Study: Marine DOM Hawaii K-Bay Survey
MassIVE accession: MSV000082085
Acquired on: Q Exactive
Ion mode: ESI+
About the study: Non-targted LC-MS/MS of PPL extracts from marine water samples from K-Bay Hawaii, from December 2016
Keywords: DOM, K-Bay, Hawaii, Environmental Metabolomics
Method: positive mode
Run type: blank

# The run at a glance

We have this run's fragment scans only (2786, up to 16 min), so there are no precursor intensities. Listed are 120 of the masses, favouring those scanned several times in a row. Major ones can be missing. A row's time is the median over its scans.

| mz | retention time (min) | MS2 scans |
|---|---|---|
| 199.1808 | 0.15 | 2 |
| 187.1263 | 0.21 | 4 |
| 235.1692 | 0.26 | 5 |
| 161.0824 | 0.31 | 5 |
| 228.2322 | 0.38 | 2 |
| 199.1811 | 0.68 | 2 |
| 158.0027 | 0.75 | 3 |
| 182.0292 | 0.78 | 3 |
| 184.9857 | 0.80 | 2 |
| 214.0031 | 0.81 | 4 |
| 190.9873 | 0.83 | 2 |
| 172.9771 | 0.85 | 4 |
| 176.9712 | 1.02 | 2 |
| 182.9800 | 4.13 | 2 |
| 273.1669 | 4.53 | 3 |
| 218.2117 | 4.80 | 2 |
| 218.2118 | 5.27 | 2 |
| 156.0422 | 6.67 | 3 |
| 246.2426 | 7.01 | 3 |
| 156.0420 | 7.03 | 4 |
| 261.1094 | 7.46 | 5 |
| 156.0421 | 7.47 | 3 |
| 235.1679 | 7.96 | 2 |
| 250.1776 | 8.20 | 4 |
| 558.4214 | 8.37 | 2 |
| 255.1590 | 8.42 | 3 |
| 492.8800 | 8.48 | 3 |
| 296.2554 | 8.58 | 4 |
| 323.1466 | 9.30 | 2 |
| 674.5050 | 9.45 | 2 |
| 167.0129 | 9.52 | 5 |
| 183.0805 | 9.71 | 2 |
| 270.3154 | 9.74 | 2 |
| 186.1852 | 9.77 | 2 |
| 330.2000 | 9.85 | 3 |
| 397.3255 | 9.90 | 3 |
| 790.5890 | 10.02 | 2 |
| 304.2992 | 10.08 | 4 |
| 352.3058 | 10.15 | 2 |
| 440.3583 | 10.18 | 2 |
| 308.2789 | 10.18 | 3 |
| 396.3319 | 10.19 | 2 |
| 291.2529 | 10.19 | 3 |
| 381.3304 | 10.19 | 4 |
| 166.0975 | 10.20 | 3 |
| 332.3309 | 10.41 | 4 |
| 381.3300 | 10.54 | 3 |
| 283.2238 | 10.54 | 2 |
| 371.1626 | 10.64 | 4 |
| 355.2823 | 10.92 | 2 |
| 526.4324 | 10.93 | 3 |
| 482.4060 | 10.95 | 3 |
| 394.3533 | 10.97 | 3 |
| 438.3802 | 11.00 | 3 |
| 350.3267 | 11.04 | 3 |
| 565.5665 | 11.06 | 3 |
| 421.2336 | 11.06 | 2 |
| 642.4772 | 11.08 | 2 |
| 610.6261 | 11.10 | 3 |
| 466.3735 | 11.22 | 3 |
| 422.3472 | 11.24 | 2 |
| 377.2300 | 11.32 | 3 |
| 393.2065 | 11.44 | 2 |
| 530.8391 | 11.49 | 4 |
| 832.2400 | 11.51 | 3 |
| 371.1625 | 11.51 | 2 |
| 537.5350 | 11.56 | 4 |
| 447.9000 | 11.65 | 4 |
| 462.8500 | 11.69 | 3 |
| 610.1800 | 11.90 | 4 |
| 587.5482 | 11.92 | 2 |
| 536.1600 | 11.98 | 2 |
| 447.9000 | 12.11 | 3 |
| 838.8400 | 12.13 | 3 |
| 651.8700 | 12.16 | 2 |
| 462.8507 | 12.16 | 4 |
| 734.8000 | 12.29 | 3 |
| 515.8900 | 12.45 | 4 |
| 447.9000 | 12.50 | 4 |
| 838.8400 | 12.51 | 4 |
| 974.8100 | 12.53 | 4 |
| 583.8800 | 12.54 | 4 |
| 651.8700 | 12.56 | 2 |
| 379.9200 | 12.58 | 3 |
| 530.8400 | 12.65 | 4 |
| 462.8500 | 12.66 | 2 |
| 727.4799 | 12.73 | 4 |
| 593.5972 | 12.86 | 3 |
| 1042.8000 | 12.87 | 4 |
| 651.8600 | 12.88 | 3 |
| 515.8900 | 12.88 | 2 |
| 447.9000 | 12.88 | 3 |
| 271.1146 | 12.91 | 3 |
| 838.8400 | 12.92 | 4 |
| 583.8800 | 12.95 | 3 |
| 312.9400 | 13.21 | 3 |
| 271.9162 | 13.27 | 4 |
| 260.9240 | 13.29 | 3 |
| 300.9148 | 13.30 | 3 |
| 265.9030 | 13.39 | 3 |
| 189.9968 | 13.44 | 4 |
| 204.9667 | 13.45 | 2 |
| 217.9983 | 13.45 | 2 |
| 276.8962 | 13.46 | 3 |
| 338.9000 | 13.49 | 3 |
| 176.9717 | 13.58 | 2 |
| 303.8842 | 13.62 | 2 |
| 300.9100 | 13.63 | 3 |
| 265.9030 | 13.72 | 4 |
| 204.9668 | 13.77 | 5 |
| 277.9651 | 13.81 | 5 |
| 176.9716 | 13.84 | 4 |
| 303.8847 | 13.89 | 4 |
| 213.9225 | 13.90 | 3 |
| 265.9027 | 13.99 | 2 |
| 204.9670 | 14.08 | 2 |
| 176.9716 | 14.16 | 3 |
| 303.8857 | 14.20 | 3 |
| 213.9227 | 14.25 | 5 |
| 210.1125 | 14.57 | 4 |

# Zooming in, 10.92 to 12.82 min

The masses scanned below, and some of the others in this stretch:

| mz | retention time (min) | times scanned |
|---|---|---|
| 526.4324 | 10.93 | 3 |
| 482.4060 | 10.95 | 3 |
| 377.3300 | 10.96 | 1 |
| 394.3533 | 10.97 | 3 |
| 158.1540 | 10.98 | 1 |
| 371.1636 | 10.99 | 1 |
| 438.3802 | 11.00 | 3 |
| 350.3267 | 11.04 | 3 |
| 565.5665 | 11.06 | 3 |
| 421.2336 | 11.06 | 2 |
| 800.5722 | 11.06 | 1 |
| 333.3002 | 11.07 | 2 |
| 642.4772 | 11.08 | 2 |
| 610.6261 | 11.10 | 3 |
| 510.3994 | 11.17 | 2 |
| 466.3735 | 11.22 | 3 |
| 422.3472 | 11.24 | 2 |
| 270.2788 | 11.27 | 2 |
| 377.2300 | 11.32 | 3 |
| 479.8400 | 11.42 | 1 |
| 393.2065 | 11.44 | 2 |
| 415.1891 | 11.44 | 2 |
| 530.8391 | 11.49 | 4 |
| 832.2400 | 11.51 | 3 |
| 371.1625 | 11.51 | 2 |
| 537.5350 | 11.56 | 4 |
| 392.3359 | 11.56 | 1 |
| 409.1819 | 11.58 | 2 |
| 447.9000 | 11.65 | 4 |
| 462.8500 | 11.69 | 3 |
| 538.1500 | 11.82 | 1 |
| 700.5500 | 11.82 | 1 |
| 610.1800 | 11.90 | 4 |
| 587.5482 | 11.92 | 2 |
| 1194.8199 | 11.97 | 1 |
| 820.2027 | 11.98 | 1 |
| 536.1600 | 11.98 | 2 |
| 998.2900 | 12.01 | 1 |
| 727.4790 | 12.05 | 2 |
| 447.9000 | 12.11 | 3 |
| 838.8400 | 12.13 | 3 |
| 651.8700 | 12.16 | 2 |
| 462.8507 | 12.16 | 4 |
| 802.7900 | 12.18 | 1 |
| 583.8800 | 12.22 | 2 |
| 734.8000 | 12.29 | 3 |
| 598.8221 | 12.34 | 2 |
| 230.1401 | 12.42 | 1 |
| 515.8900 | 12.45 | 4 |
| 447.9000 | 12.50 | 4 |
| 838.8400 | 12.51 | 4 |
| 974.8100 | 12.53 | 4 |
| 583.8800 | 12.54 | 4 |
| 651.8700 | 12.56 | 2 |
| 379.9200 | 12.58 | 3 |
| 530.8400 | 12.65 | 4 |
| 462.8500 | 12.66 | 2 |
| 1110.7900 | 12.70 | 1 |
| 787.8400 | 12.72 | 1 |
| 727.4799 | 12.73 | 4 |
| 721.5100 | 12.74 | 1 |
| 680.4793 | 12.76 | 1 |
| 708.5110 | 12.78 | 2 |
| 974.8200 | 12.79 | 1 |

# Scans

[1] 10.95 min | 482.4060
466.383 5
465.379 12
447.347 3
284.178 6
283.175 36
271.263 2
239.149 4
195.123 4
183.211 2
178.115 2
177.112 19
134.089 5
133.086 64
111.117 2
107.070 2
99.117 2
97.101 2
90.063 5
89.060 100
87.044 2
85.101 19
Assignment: Likely formula C25H52O7 ([M+NH4]+, ion C25H56NO7+). Class: Organooxygen compounds.
Assigned peaks:
85.101 C6H13+
195.123 C8H19O5+
239.149 C10H23O6+
283.175 C12H27O7+
465.379 C25H53O7+
Possible structures for C25H52O7 [M+NH4]+ (probability):
CCCCCCCCCCCCCOCCOCCOCCOCCOCCOCCO 0.27
CCCCCCCCCCCC(C)OCCOCCOCCOCCOCCOCCO (in silico) 0.08
other 0.65

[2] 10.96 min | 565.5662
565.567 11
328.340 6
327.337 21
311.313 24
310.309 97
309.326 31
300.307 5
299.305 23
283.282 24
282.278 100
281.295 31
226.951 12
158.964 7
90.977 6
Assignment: Likely N-[2-(hexadecanoylamino)ethyl]octadecanamide, CCCCCCCCCCCCCCCCCC(=O)NCCNC(=O)CCCCCCCCCCCCCCC or a close isomer (C36H72N2O2, [M+H]+).
Assigned peaks:
281.295 C18H37N2+
282.278 C18H36NO+
299.305 C18H39N2O+
309.326 C20H41N2+
310.309 C20H40NO+
327.337 C20H43N2O+
565.567 C36H73N2O2+ (precursor)

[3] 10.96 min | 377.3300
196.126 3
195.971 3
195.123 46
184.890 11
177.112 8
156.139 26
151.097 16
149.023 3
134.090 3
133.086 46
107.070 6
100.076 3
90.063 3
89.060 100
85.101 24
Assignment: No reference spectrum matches. No formula scored well.

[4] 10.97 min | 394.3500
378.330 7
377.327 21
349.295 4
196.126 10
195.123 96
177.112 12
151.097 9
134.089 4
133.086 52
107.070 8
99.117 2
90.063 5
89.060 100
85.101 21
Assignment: [M+NH4]+ of C21H44O5; a weak lead is 2-[2-[2-(2-tridecoxyethoxy)ethoxy]ethoxy]ethanol, CCCCCCCCCCCCCOCCOCCOCCOCCO or something close to it. This scan alone may not settle the call.
Assigned peaks:
85.101 C6H13+
107.070 C4H11O3+
151.097 C6H15O4+
195.123 C8H19O5+
377.327 C21H45O5+

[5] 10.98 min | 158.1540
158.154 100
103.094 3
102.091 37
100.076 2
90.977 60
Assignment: Likely formula C9H19NO ([M+H]+, ion C9H20NO+).

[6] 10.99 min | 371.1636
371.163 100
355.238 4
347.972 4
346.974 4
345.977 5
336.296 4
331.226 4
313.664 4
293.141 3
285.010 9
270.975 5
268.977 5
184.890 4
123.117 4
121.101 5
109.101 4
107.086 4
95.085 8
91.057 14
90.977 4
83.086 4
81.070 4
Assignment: Reads as siloxane background ion. This scan alone may not settle the call.

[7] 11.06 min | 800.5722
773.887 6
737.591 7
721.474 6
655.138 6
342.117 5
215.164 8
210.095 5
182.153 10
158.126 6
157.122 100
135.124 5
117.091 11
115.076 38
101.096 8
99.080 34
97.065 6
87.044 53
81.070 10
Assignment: Ion formula probably C40H82NO14+.
Assigned peaks:
81.070 C6H9+
87.044 C4H7O2+
97.065 C6H9O+
99.080 C6H11O+
101.096 C6H13O+
115.076 C6H11O2+
117.091 C6H13O2+
157.122 C9H17O2+
182.153 C11H20NO+
215.164 C12H23O3+
342.117 C15H20NO8+

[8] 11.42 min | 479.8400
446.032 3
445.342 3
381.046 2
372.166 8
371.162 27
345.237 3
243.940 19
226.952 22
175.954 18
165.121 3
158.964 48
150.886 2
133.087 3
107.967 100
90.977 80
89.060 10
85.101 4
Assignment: Reads as inorganic or metal-containing ion.

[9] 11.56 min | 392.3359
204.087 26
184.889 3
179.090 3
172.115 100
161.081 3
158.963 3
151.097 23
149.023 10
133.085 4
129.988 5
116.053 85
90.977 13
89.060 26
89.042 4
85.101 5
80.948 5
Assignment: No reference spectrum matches. No formula scored well.

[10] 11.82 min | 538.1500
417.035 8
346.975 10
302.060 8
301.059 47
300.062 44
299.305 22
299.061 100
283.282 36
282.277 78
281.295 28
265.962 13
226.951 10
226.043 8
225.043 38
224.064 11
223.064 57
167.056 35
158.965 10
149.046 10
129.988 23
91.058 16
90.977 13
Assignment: Reads as siloxane background ion.

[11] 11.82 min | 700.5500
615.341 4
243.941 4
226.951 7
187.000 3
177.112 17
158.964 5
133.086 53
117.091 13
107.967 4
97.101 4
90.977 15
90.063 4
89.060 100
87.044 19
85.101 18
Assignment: [M+NH4]+ of C36H74O11; a weak lead is CCCCCCCCCCCCCCCCOCCOCCOCCOCCOCCOCCOCCOCCOCCOCCO or something close to it.
Assigned peaks:
85.101 C6H13+
87.044 C4H7O2+
89.060 C4H9O2+
117.091 C6H13O2+
133.086 C6H13O3+
177.112 C8H17O4+

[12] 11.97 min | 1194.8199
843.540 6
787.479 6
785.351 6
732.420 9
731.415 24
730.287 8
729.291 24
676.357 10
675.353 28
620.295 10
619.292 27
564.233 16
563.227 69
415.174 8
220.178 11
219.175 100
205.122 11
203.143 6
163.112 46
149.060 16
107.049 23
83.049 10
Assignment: [M+NH4]+ of C73H108O12, probably Antioxidant 1010, CC(C)(C)c1cc(CCC(=O)OCC(COC(=O)CCc2cc(C(C)(C)C)c(O)c(C(C)(C)C)c2)(COC(=O)CCc2cc(C(C)(C)C)c(O)c(C(C)(C)C)c2)COC(=O)CCc2cc(C(C)(C)C)c(O)c(C(C)(C)C)c2)cc(C(C)(C)C)c1O.
Assigned peaks:
83.049 C5H7O+
107.049 C7H7O+ hydroxybenzyl
149.060 C9H9O2+
163.112 C11H15O+
203.143 C14H19O+
205.122 C13H17O2+
219.175 C15H23O+ (*Cc1cc(C(C)(C)C)c(O)c(C(C)(C)C)c1)
415.174 C23H27O7+
675.353 C40H51O9+
729.291 C41H45O12+
730.287 C40H44NO12+
731.415 C44H59O9+
785.351 C45H53O12+
787.479 C48H67O9+
843.540 C52H75O9+
Possible structures for C73H108O12 [M+NH4]+ (probability):
Antioxidant 1010, CC(C)(C)c1cc(CCC(=O)OCC(COC(=O)CCc2cc(C(C)(C)C)c(O)c(C(C)(C)C)c2)(COC(=O)CCc2cc(C(C)(C)C)c(O)c(C(C)(C)C)c2)COC(=O)CCc2cc(C(C)(C)C)c(O)c(C(C)(C)C)c2)cc(C(C)(C)C)c1O 0.84
other 0.16

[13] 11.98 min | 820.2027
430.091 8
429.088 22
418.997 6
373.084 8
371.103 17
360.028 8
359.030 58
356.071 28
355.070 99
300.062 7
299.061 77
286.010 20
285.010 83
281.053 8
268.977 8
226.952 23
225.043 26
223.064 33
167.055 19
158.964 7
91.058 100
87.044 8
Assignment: Reads as siloxane background ion.

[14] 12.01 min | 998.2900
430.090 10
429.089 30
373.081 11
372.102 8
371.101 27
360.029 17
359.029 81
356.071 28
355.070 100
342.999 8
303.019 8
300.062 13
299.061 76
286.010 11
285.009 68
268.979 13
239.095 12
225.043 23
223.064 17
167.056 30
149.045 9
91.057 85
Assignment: Reads as siloxane background ion.

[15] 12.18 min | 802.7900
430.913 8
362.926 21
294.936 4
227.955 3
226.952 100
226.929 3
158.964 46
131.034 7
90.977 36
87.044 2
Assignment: Likely salt cluster ion: C9H13O20Cl2Na11K+.

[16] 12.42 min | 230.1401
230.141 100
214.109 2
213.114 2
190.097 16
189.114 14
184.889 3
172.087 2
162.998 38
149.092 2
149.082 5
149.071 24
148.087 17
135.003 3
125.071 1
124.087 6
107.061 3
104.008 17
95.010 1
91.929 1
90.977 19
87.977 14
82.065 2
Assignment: Ion formula probably C12H16N5+.

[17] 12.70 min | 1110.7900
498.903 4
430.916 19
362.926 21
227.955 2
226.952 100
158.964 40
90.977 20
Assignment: Reads as salt cluster ion.

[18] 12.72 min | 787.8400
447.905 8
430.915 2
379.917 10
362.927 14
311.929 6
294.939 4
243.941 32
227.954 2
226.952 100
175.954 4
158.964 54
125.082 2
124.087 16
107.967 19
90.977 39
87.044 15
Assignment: Likely salt cluster ion: C10H10NO23Na12+.

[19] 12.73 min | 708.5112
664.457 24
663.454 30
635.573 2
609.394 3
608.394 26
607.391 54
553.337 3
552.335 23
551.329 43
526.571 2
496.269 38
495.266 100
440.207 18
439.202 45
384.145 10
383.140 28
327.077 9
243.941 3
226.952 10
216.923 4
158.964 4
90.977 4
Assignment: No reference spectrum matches. Formula candidates: C37H76NO7P2+ 0.10. Mass differences fit C2H7N to 663.454.

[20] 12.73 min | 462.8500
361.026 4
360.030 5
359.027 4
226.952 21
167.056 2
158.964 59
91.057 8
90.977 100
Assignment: Likely salt cluster ion: C4H8O10Cl2Na6K+.

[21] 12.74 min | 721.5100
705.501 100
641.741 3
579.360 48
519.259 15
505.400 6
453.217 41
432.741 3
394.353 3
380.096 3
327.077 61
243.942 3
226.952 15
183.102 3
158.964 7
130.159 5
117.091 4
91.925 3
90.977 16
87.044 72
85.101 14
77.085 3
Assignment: Ion formula probably C44H70N2O4P+. This ion alone may not settle the call.

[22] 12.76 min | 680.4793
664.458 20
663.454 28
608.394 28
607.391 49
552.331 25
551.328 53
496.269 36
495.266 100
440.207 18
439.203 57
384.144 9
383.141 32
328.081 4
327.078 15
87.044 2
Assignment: [M+NH4]+ of C42H63O4P, probably Tris(2,4-di-tert-butylphenyl)phosphate, CC(C)(C)c1ccc(OP(=O)(Oc2ccc(C(C)(C)C)cc2C(C)(C)C)Oc2ccc(C(C)(C)C)cc2C(C)(C)C)c(C(C)(C)C)c1.
Assigned peaks:
327.078 C18H16O4P+
383.141 C22H24O4P+
439.203 C26H32O4P+
495.266 C30H40O4P+
551.328 C34H48O4P+
607.391 C38H56O4P+
663.454 C42H64O4P+
664.458 C42H65O4P+•
Possible structures for C42H63O4P [M+NH4]+ (probability):
Tris(2,4-di-tert-butylphenyl)phosphate, CC(C)(C)c1ccc(OP(=O)(Oc2ccc(C(C)(C)C)cc2C(C)(C)C)Oc2ccc(C(C)(C)C)cc2C(C)(C)C)c(C(C)(C)C)c1 0.86
other 0.14

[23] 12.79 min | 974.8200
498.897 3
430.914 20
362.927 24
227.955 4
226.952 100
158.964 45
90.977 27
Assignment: Reads as salt cluster ion.

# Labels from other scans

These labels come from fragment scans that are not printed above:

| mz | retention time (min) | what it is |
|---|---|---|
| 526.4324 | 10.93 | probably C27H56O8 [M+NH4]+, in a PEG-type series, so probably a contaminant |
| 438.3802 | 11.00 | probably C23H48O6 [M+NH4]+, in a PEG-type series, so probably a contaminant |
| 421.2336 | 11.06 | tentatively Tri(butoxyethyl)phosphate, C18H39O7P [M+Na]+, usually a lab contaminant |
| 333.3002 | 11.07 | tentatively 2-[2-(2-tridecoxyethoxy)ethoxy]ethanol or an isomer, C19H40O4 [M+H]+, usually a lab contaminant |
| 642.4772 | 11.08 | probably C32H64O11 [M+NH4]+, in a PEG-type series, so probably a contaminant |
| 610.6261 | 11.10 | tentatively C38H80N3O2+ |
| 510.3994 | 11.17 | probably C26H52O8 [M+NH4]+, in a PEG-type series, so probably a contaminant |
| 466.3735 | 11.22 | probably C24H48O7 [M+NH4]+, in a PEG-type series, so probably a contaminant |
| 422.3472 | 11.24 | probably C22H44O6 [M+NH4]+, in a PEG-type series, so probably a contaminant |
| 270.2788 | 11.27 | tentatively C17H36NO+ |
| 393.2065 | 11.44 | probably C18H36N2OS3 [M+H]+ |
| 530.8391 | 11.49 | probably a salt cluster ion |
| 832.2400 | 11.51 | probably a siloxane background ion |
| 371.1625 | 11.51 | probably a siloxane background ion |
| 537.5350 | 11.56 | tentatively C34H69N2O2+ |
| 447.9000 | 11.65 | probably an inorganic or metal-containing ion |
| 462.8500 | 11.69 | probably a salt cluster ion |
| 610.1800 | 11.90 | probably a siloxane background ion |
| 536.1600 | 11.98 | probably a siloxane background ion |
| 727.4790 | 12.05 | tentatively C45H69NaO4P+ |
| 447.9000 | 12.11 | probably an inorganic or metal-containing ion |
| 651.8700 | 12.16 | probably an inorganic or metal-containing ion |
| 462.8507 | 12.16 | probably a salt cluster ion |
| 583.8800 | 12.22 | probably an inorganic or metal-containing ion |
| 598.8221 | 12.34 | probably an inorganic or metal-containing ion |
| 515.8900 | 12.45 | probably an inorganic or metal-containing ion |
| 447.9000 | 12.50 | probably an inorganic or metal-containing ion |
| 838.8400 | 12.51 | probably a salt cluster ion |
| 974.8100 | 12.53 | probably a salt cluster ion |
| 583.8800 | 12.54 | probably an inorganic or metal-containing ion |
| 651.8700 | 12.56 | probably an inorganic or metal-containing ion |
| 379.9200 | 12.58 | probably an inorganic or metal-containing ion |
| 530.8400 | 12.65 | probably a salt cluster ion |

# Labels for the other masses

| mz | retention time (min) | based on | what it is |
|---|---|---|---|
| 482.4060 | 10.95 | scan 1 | probably C25H52O7 [M+NH4]+, in a PEG-type series, so probably a contaminant |
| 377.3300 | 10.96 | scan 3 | unassigned |
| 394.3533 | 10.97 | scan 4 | tentatively 2-[2-[2-(2-tridecoxyethoxy)ethoxy]ethoxy]ethanol or an isomer, C21H44O5 [M+NH4]+, usually a lab contaminant |
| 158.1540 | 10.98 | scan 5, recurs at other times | probably C9H19NO [M+H]+ (perhaps background, or a peak's tail) |
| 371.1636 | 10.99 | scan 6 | probably a siloxane background ion |
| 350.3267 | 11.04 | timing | probably [M+NH4]+ of the molecule that gives 333.3002 (tentatively 2-[2-(2-tridecoxyethoxy)ethoxy]ethanol or an isomer), usually a lab contaminant |
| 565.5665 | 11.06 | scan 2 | likely N-[2-(hexadecanoylamino)ethyl]octadecanamide or an isomer, C36H72N2O2 [M+H]+, usually a lab contaminant |
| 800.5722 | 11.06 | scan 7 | tentatively C40H82NO14+ |
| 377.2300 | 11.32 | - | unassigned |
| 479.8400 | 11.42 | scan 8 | probably an inorganic or metal-containing ion |
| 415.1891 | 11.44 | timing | probably [M+Na]+ of the molecule that gives 393.2065 (C18H36N2OS3) |
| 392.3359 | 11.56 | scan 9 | unassigned |
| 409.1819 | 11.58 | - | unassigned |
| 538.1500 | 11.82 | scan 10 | probably a siloxane background ion |
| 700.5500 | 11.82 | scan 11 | tentatively CCCCCCCCCCCCCCCCOCCOCCOCCOCCOCCOCCOCCOCCOCCOCCO or an isomer, C36H74O11 [M+NH4]+, usually a lab contaminant |
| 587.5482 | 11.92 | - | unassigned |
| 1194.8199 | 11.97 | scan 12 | likely Antioxidant 1010, C73H108O12 [M+NH4]+, usually a lab contaminant |
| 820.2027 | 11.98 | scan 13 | probably a siloxane background ion |
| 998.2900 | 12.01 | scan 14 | probably a siloxane background ion |
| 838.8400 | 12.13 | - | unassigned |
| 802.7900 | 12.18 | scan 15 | probably a salt cluster ion |
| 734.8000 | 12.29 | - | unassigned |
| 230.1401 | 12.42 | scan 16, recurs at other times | tentatively C12H16N5+ (perhaps background, or a peak's tail) |
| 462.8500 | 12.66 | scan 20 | probably a salt cluster ion |
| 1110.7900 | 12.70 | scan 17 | probably a salt cluster ion |
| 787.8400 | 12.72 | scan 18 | probably a salt cluster ion |
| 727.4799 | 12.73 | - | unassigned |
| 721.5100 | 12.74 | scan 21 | tentatively C44H70N2O4P+ |
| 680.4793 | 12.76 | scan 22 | likely Tris(2,4-di-tert-butylphenyl)phosphate, C42H63O4P [M+NH4]+, usually a lab contaminant |
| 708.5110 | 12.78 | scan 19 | unassigned |
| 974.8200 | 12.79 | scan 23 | probably a salt cluster ion |

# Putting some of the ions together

- At 11.07 min, 2 masses probably come from one molecule, tentatively 2-[2-(2-tridecoxyethoxy)ethoxy]ethanol or an isomer (C19H40O4), usually a lab contaminant: 333.3002 [M+H]+ and 350.3267 [M+NH4]+.
- At 11.44 min, 2 masses probably come from one molecule, C18H36N2OS3: 393.2065 [M+H]+ and 415.1891 [M+Na]+.